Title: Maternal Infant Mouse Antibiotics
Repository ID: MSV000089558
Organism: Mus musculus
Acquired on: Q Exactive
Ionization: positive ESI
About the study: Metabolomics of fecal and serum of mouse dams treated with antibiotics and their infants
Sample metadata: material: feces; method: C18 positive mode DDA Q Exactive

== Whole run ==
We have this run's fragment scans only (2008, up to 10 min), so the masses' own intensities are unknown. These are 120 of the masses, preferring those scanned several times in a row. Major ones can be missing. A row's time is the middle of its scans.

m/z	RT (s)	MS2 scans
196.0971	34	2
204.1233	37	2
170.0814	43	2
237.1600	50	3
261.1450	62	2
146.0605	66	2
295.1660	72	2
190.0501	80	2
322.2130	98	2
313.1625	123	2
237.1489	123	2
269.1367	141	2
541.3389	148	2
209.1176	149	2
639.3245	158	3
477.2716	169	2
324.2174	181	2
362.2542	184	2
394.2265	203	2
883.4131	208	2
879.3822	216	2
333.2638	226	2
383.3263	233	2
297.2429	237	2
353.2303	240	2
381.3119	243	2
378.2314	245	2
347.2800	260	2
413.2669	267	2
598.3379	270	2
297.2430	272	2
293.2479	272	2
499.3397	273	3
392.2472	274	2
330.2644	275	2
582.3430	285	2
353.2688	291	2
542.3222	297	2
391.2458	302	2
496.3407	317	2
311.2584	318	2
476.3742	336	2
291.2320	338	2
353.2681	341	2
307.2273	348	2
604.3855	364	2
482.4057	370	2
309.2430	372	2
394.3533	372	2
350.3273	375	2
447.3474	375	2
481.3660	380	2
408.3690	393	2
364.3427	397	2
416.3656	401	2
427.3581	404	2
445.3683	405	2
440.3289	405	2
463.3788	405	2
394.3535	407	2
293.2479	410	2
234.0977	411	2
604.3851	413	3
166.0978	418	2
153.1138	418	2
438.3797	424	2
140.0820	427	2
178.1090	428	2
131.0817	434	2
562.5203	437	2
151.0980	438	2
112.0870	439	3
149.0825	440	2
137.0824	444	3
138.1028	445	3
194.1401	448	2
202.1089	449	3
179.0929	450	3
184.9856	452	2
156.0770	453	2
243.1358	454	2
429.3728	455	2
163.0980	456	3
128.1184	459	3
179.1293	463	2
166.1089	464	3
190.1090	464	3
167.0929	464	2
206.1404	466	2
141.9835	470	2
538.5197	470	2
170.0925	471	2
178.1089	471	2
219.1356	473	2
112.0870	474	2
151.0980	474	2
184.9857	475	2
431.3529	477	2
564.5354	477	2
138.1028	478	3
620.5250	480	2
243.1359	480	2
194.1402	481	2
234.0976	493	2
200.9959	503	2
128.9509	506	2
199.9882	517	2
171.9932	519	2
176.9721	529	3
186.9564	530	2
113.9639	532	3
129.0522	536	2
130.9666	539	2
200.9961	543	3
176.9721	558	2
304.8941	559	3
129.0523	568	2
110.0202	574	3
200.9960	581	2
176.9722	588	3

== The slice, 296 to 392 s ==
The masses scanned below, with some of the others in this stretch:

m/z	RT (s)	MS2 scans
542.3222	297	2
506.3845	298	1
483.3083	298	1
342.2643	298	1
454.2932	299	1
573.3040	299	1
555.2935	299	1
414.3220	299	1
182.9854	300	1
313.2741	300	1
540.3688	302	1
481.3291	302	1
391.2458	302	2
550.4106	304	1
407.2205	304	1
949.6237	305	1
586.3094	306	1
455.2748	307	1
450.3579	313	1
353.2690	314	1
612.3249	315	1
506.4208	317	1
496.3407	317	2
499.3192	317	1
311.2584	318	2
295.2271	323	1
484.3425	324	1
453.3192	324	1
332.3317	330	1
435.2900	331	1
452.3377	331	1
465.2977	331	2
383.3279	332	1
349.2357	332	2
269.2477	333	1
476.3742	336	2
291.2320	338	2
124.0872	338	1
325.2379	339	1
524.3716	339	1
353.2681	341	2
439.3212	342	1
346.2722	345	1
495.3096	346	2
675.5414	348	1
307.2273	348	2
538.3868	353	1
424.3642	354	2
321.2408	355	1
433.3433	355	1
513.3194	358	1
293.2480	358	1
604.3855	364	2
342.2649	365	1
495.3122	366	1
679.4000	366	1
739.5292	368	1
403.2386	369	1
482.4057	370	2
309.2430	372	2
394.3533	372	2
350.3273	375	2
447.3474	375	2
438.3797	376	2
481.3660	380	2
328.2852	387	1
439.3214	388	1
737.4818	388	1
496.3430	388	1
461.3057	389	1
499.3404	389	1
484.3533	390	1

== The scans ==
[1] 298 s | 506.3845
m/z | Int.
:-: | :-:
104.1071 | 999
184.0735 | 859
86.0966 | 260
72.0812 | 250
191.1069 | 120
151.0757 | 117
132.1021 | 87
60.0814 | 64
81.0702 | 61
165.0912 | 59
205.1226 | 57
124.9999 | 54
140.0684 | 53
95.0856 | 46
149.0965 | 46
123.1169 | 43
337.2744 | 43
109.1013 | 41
Small ions: 151.0757 C9H11O2+, 132.1021 C6H14NO2+, 104.1071 C5H14NO+, 86.0966 C5H12N+, 81.0702 C6H9+, 72.0812 C4H10N+. Possible markers: 104.1071 (choline). No formula scored well. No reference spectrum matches.

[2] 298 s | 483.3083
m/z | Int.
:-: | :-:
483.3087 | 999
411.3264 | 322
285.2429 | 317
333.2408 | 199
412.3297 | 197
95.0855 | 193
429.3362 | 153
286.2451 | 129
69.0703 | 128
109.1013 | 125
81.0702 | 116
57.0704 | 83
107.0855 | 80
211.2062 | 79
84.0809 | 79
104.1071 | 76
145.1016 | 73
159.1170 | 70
Small ions: 159.1170 C12H15+, 145.1016 C11H13+, 109.1013 C8H13+, 107.0855 C8H11+, 104.1071 C5H14NO+, 95.0855 C7H11+, 84.0809 C5H10N+, 81.0702 C6H9+, 69.0703 C5H9+, 57.0704 C4H9+. Possible markers: 104.1071 (choline), 84.0809 (lysine or pipecolate immonium). No formula scored well. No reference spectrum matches.

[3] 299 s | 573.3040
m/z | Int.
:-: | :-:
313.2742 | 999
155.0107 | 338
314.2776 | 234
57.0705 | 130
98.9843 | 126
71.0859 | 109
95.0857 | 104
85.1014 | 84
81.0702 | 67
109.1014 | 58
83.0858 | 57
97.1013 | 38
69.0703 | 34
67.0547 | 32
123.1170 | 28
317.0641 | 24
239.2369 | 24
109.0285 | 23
Probably LPI 16:0, C25H49O12P, as [M+H]+. Confidence 0.78.
Assigned peaks:
- 313.2742: C19H37O3+
- 155.0107: C3H8O5P+
- 109.1014: C8H13+
- 98.9843: H4O4P+
- 95.0857: C7H11+
- 85.1014: C6H13+
- 83.0858: C6H11+
- 81.0702: C6H9+
- 71.0859: C5H11+
- 57.0705: C4H9+

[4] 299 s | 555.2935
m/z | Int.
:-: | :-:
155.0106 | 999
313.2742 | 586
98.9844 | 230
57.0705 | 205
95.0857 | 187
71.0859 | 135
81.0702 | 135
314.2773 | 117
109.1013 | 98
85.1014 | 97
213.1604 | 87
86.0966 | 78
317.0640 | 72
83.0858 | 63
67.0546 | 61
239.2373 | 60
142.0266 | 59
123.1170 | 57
Elutes with scan 3, and the two masses fit one molecule, C25H49O12P, as [M+H]+ there and [M+H-H2O]+ here. Tentatively the lipid LPI 16:0 (C25H49O12P, [M+H-H2O]+). Confidence 0.51.
Assigned peaks:
- 317.0640: C9H18O10P+
- 313.2742: C19H37O3+
- 239.2373: C16H31O+
- 155.0106: C3H8O5P+
- 123.1170: C9H15+
- 109.1013: C8H13+
- 98.9844: H4O4P+
- 95.0857: C7H11+
- 85.1014: C6H13+
- 83.0858: C6H11+
- 81.0702: C6H9+
- 71.0859: C5H11+
- 67.0546: C5H7+
- 57.0705: C4H9+

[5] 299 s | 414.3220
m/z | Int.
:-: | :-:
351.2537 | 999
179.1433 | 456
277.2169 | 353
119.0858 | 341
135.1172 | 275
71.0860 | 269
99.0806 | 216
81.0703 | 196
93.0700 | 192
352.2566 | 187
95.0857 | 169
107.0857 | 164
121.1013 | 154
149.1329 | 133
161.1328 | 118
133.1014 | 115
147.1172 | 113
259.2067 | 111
Ion C23H44NO5+, likely [M+NH4]+ of C23H40O5; structure open. Confidence 0.87.
Assigned peaks:
- 351.2537: C21H35O4+
- 179.1433: C12H19O+
- 161.1328: C12H17+
- 149.1329: C11H17+
- 147.1172: C11H15+
- 135.1172: C10H15+
- 133.1014: C10H13+
- 119.0858: C9H11+
- 107.0857: C8H11+
- 99.0806: C6H11O+
- 95.0857: C7H11+
- 93.0700: C7H9+
- 81.0703: C6H9+
- 71.0860: C5H11+

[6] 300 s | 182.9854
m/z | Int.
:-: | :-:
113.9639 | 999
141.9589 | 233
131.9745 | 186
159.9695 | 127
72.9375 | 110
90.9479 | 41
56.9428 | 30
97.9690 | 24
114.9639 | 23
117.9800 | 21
Likely inorganic or metal-containing ion. Confidence 0.80.

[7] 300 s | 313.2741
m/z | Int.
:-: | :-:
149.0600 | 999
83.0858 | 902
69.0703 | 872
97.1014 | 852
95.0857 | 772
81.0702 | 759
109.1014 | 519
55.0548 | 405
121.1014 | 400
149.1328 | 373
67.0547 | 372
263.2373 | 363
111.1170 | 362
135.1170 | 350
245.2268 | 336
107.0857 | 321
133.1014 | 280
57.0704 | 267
The ion is C19H37O3+. Confidence 1.00. Class: Fatty Acyls. Possibly formed in the source.
Assigned peaks:
- 263.2373: C18H31O+
- 245.2268: C18H29+
- 149.1328: C11H17+
- 135.1170: C10H15+
- 133.1014: C10H13+
- 111.1170: C8H15+
- 109.1014: C8H13+
- 107.0857: C8H11+
- 97.1014: C7H13+
- 95.0857: C7H11+
- 83.0858: C6H11+
- 81.0702: C6H9+
- 69.0703: C5H9+
- 67.0547: C5H7+
- 57.0704: C4H9+
- 55.0548: C4H7+

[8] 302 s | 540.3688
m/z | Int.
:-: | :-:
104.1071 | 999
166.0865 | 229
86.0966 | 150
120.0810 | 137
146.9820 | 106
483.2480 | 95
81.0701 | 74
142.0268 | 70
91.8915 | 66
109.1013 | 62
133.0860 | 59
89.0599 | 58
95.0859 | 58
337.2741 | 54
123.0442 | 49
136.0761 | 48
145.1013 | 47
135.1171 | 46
Ion C33H50NO5+, likely [M+H]+ of C33H49NO5; structure open. This scan alone may not settle the call. Confidence 0.90.
Chance of each structure for C33H49NO5 [M+H]+:
- Phe-DCA, CC(CCC(=O)NC(Cc1ccccc1)C(=O)O)C1CCC2C3CCC4CC(O)CCC4(C)C3CC(O)C12C, p=9%
- Phenylalanine conjugated chenodeoxycholic acid, CC(CCC(=O)NC(Cc1ccccc1)C(=O)O)C1CCC2C3C(O)CC4CC(O)CCC4(C)C3CCC12C, p=7%
- not listed, p=84%
Assigned peaks:
- 337.2741: C21H37O3+
- 166.0865: C9H12NO2+
- 145.1013: C11H13+
- 136.0761: C8H10NO+
- 135.1171: C10H15+
- 123.0442: C7H7O2+
- 120.0810: C8H10N+
- 109.1013: C8H13+
- 104.1071: C5H14NO+
- 95.0859: C7H11+
- 86.0966: C5H12N+
- 81.0701: C6H9+

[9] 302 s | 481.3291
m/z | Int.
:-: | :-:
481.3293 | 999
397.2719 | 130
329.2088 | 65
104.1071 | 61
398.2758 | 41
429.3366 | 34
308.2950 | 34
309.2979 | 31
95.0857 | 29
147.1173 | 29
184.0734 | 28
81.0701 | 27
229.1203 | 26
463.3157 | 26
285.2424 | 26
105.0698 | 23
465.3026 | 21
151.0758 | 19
Small ions: 151.0758 C9H11O2+, 147.1173 C11H15+, 105.0698 C8H9+, 104.1071 C5H14NO+, 95.0857 C7H11+, 81.0701 C6H9+. Possible markers: 104.1071 (choline). No formula scored well. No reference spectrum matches.

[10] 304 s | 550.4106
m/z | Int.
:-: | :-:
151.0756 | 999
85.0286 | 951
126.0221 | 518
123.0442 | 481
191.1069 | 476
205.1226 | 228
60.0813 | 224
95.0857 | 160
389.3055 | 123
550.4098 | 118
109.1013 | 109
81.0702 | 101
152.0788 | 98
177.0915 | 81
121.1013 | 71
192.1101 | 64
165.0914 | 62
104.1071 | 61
Ion C32H56NO6+, likely [M+H]+ of C32H55NO6; structure open. This scan alone may not settle the call. Confidence 0.91.
Chance of each structure for C32H55NO6 [M+H]+:
- C[N+](C)(C)CC(CC(=O)[O-])OC(=O)CCCCCCCCCCCCCCCCCCc1cc(O)cc(O)c1 (in silico), p=20%
- not listed, p=80%
Assigned peaks:
- 550.4098: C32H56NO6+ (precursor)
- 389.3055: C25H41O3+ (loss of C7H15NO3)
- 205.1226: C13H17O2+
- 191.1069: C12H15O2+
- 177.0915: C11H13O2+
- 165.0914: C10H13O2+
- 151.0756: C9H11O2+
- 123.0442: C7H7O2+
- 109.1013: C8H13+
- 104.1071: C5H14NO+
- 95.0857: C7H11+
- 85.0286: C4H5O2+
- 81.0702: C6H9+
- 60.0813: C3H10N+

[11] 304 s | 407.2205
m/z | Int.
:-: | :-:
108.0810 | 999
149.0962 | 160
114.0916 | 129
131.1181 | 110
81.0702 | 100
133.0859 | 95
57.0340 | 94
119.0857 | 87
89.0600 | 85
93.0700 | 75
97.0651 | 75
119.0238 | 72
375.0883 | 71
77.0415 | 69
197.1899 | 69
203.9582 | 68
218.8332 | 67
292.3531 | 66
Small ions: 149.0962 C10H13O+, 133.0859 C6H13O3+, 131.1181 C6H15N2O+, 119.0857 C9H11+, 114.0916 C6H12NO+, 108.0810 C7H10N+, 97.0651 C6H9O+, 93.0700 C7H9+, 89.0600 C4H9O2+, 81.0702 C6H9+, 57.0340 C3H5O+. No formula scored well. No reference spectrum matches.

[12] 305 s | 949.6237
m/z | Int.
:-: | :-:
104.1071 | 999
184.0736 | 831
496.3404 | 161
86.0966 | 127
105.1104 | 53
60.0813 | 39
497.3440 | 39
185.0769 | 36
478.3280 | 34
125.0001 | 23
Small ions: 104.1071 C5H14NO+, 86.0966 C5H12N+. Possible markers: 104.1071 (choline). No formula scored well. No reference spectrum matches.

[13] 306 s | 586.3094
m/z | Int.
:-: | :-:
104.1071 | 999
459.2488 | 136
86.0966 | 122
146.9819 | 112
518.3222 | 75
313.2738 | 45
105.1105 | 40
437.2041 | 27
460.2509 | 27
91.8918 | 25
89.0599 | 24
Small ions: 104.1071 C5H14NO+, 86.0966 C5H12N+. Possible markers: 104.1071 (choline). No formula scored well. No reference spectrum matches.

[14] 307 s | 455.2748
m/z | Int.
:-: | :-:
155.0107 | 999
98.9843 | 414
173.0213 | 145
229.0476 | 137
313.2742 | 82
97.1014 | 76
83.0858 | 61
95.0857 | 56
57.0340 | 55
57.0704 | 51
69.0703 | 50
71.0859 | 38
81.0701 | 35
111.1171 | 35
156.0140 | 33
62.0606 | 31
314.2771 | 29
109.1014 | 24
Small ions: 97.1014 C7H13+, 95.0857 C7H11+, 83.0858 C6H11+, 57.0704 C4H9+, 57.0340 C3H5O+. No formula scored well. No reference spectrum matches.

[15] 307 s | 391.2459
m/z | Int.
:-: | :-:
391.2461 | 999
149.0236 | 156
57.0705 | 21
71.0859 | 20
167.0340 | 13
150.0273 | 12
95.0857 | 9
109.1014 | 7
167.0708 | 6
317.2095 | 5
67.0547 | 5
Ion C21H36NaO5+, likely [M+Na]+ of C21H36O5; structure open. This scan alone may not settle the call. Confidence 0.88.
Assigned peaks:
- 391.2461: C21H36NaO5+ (precursor)
- 167.0340: C8H7O4+
- 149.0236: C8H5O3+
- 109.1014: C8H13+
- 95.0857: C7H11+
- 71.0859: C5H11+
- 57.0705: C4H9+

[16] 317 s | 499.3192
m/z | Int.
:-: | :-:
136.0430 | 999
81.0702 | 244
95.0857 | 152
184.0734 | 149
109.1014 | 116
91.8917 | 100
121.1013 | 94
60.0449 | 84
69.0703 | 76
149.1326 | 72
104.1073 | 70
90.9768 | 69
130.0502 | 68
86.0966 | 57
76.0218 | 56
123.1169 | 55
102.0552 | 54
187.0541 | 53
Small ions: 149.1326 C11H17+, 130.0502 C5H8NO3+, 123.1169 C9H15+, 109.1014 C8H13+, 104.1073 C5H14NO+, 102.0552 C4H8NO2+, 95.0857 C7H11+, 86.0966 C5H12N+, 81.0702 C6H9+, 69.0703 C5H9+, 60.0449 C2H6NO+. Tentative formulas, best first: C26H47N2O5S+ 0.10. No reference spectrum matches.

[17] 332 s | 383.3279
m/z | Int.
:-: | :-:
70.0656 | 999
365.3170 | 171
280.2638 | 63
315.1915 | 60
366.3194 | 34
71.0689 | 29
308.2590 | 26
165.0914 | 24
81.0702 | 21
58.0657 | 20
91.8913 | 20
Losses from the precursor: H2O to 365.3170. Tentative formulas, best first: C22H43N2O3+ 0.89. The first would be C22H42N2O3 as [M+H]+. Assuming C22H43N2O3+: assigned product ions: 365.3170 C22H41N2O2+, 280.2638 C18H34NO+, 70.0656 C4H8N+. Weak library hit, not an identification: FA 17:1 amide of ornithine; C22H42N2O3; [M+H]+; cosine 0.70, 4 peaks. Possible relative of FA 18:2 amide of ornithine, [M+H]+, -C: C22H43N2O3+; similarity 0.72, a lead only.

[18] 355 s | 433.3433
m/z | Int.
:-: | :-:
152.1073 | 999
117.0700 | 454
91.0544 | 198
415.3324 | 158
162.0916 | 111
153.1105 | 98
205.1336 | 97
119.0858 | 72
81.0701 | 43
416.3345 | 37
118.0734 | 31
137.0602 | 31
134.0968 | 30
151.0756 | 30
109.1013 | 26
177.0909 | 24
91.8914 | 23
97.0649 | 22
Ion C26H45N2O3+, likely [M+H]+ of C26H44N2O3; structure open. Confidence 0.87.
Chance of each structure for C26H44N2O3 [M+H]+:
- CCCCCCCCCCCCCC(=O)NC(C)C(=O)NC(CO)Cc1ccccc1 (in silico), p=18%
- not listed, p=82%
Assigned peaks:
- 415.3324: C26H43N2O2+ (loss of H2O)
- 205.1336: C12H17N2O+
- 162.0916: C10H12NO+
- 152.1073: C9H14NO+
- 119.0858: C9H11+
- 117.0700: C9H9+
- 91.0544: C7H7+
- 81.0701: C6H9+

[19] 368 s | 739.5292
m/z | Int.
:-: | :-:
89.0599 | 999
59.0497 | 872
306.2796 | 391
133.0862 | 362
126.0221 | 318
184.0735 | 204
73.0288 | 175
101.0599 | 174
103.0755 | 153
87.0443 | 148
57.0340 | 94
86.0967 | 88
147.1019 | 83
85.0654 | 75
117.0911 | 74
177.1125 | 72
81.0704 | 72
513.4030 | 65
Tentative composition C42H76O8P+. Another ion of the same compound would help confirm this. Confidence 0.67.
Assigned peaks:
- 147.1019: C7H15O3+
- 117.0911: C6H13O2+
- 103.0755: C5H11O2+
- 101.0599: C5H9O2+
- 87.0443: C4H7O2+
- 85.0654: C5H9O+
- 81.0704: C6H9+
- 73.0288: C3H5O2+
- 59.0497: C3H7O+
- 57.0340: C3H5O+

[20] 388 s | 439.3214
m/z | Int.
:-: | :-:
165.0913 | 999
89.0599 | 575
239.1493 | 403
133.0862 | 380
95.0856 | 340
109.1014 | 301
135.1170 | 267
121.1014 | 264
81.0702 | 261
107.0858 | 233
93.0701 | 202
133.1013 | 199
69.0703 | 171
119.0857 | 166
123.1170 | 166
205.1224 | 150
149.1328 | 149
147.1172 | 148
Tentative composition C29H43O3+. Confidence 0.83.
Assigned peaks:
- 205.1224: C13H17O2+
- 165.0913: C10H13O2+
- 149.1328: C11H17+
- 147.1172: C11H15+
- 135.1170: C10H15+
- 133.1013: C10H13+
- 123.1170: C9H15+
- 119.0857: C9H11+
- 109.1014: C8H13+
- 107.0858: C8H11+
- 95.0856: C7H11+
- 93.0701: C7H9+
- 81.0702: C6H9+
- 69.0703: C5H9+

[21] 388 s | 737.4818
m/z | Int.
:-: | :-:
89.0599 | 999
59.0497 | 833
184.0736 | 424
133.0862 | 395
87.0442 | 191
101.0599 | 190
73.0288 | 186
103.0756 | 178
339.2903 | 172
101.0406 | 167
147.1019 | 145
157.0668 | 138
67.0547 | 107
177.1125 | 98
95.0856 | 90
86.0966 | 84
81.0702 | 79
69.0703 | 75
Small ions: 147.1019 C7H15O3+, 133.0862 C6H13O3+, 103.0756 C5H11O2+, 101.0599 C5H9O2+, 95.0856 C7H11+, 89.0599 C4H9O2+, 87.0442 C4H7O2+, 86.0966 C5H12N+, 81.0702 C6H9+, 73.0288 C3H5O2+, 69.0703 C5H9+, 67.0547 C5H7+, 59.0497 C3H7O+. Possible markers: 133.0862 (polyethylene glycol unit), 89.0599 (polyethylene glycol unit). Tentative formulas, best first: C39H70NaO11+ 0.23. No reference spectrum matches.

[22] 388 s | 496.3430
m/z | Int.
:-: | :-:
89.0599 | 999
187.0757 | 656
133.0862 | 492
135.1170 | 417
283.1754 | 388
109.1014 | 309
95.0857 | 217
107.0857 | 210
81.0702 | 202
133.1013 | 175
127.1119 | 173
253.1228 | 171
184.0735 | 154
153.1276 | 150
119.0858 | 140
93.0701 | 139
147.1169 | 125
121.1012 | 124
Ion C31H46NO4+, likely [M+NH4]+ of C31H42O4; structure open. Confidence 0.90.
Assigned peaks:
- 253.1228: C17H17O2+
- 187.0757: C12H11O2+
- 153.1276: C10H17O+
- 147.1169: C11H15+
- 135.1170: C10H15+
- 133.1013: C10H13+
- 127.1119: C8H15O+
- 119.0858: C9H11+
- 109.1014: C8H13+
- 107.0857: C8H11+
- 95.0857: C7H11+
- 93.0701: C7H9+
- 81.0702: C6H9+

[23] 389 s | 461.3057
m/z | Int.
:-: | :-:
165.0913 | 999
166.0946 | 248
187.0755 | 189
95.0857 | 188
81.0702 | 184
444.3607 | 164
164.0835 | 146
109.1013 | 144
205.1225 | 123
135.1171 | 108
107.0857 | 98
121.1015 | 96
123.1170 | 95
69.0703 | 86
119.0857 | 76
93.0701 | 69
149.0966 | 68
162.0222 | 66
Ion C31H41O3+, likely [M+H]+ of C31H40O3; structure open. This scan alone may not settle the call. Confidence 0.72.
Chance of each structure for C31H40O3 [M+H]+:
- CC(=CCCC(C)=CCC1=C(C)C(=O)c2ccccc2C1=O)CCC=C(C)CCC1OC1(C)C, p=15%
- omega-hydroxymenaquinone-4, CC(=CCCC(C)=CCCC(C)=CCCC(C)=CCC1=C(C)C(=O)c2ccccc2C1=O)CO, p=8%
- not listed, p=77%
Assigned peaks:
- 205.1225: C13H17O2+
- 187.0755: C12H11O2+
- 165.0913: C10H13O2+
- 164.0835: C10H12O2+•
- 149.0966: C10H13O+
- 135.1171: C10H15+
- 123.1170: C9H15+
- 119.0857: C9H11+
- 109.1013: C8H13+
- 107.0857: C8H11+
- 95.0857: C7H11+
- 93.0701: C7H9+
- 81.0702: C6H9+
- 69.0703: C5H9+

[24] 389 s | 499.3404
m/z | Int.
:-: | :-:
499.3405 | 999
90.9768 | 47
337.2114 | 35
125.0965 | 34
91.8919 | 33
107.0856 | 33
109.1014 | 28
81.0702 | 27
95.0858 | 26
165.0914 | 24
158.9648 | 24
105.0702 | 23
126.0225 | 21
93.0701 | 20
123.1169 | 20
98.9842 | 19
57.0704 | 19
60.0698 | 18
Ion C29H48NaO5+, likely [M+Na]+ of C29H48O5; structure open. Another ion of the same compound would help confirm this. Confidence 0.84.
Assigned peaks:
- 499.3405: C29H48NaO5+ (precursor)
- 165.0914: C10H13O2+
- 125.0965: C8H13O+
- 123.1169: C9H15+
- 109.1014: C8H13+
- 107.0856: C8H11+
- 105.0702: C8H9+
- 95.0858: C7H11+
- 93.0701: C7H9+
- 81.0702: C6H9+
- 57.0704: C4H9+

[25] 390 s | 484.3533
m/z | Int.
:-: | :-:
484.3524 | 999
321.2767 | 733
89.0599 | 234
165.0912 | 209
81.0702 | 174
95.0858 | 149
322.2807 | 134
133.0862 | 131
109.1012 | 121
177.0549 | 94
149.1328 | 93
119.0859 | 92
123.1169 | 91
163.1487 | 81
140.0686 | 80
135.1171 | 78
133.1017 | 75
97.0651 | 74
Small ions: 165.0912 C10H13O2+, 163.1487 C12H19+, 149.1328 C11H17+, 135.1171 C10H15+, 133.1017 C10H13+, 133.0862 C6H13O3+, 123.1169 C9H15+, 119.0859 C9H11+, 109.1012 C8H13+, 97.0651 C6H9O+, 95.0858 C7H11+, 89.0599 C4H9O2+, 81.0702 C6H9+. Possible markers: 133.0862 (polyethylene glycol unit), 89.0599 (polyethylene glycol unit). No formula scored well. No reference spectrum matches.

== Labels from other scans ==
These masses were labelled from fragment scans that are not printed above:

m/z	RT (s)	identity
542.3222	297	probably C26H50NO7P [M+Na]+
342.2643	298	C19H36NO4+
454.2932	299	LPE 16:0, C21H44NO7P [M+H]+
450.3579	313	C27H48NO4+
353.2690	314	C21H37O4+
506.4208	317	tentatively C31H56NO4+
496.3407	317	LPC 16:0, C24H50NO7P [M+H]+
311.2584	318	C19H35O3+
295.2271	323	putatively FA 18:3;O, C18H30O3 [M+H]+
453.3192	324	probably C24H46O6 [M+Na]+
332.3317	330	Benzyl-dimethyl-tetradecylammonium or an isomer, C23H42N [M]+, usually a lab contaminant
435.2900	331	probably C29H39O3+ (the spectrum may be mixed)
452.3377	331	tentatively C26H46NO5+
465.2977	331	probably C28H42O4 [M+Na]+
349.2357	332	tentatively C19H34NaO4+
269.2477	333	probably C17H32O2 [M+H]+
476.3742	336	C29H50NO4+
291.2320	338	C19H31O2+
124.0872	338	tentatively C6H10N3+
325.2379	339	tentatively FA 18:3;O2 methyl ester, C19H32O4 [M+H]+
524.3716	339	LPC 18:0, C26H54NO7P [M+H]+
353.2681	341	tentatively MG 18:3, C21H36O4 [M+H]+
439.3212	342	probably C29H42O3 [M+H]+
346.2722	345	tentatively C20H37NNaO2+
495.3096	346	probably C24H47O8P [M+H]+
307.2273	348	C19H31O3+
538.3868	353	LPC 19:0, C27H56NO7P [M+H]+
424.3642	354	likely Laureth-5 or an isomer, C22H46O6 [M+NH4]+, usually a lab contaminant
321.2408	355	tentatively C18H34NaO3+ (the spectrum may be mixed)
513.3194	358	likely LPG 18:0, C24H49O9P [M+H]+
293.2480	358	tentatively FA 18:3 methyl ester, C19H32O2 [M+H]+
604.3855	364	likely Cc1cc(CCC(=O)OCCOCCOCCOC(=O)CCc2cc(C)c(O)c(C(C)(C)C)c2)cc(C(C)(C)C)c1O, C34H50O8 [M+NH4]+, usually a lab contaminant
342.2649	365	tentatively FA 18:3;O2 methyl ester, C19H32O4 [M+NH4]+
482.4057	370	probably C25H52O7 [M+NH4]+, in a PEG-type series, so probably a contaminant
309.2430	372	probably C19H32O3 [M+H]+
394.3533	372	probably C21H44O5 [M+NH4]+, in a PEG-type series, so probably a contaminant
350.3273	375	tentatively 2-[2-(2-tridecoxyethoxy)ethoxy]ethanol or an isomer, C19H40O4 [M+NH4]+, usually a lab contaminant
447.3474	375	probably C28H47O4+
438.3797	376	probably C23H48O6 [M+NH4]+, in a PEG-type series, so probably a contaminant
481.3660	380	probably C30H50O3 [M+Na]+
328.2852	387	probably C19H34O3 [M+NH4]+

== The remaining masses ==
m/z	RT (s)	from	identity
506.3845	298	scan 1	unassigned
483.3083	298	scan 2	unassigned
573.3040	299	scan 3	likely LPI 16:0, C25H49O12P [M+H]+
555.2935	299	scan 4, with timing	probably [M+H-H2O]+ of the molecule that gives 573.3040 (likely LPI 16:0)
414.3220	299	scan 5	probably C23H40O5 [M+NH4]+
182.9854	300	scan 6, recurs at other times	probably an inorganic or metal-containing ion (perhaps background, or a peak's tail)
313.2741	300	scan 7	C19H37O3+
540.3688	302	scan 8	probably C33H49NO5 [M+H]+
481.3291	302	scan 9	unassigned
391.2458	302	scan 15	probably C21H36O5 [M+Na]+
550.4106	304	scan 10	probably C32H55NO6 [M+H]+
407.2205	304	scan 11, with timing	probably [M+K]+ of the molecule that gives 391.2458 (C21H36O5)
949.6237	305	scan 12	unassigned
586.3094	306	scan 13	unassigned
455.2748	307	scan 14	unassigned
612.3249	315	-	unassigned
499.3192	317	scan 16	unassigned
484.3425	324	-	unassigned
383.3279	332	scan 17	unassigned
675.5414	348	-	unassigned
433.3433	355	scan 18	probably C26H44N2O3 [M+H]+
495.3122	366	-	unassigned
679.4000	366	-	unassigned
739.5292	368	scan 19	tentatively C42H76O8P+
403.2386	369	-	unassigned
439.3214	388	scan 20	tentatively C29H43O3+
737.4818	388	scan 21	unassigned
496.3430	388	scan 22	probably C31H42O4 [M+NH4]+
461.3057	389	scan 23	probably C31H40O3 [M+H]+
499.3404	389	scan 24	probably C29H48O5 [M+Na]+
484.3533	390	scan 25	unassigned

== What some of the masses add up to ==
- At 299 s, 2 masses probably come from one molecule, likely LPI 16:0 (C25H49O12P): 573.3040 [M+H]+ and 555.2935 [M+H-H2O]+.
- At 302 s, 2 masses probably come from one molecule, C21H36O5: 391.2458 [M+Na]+ and 407.2205 [M+K]+.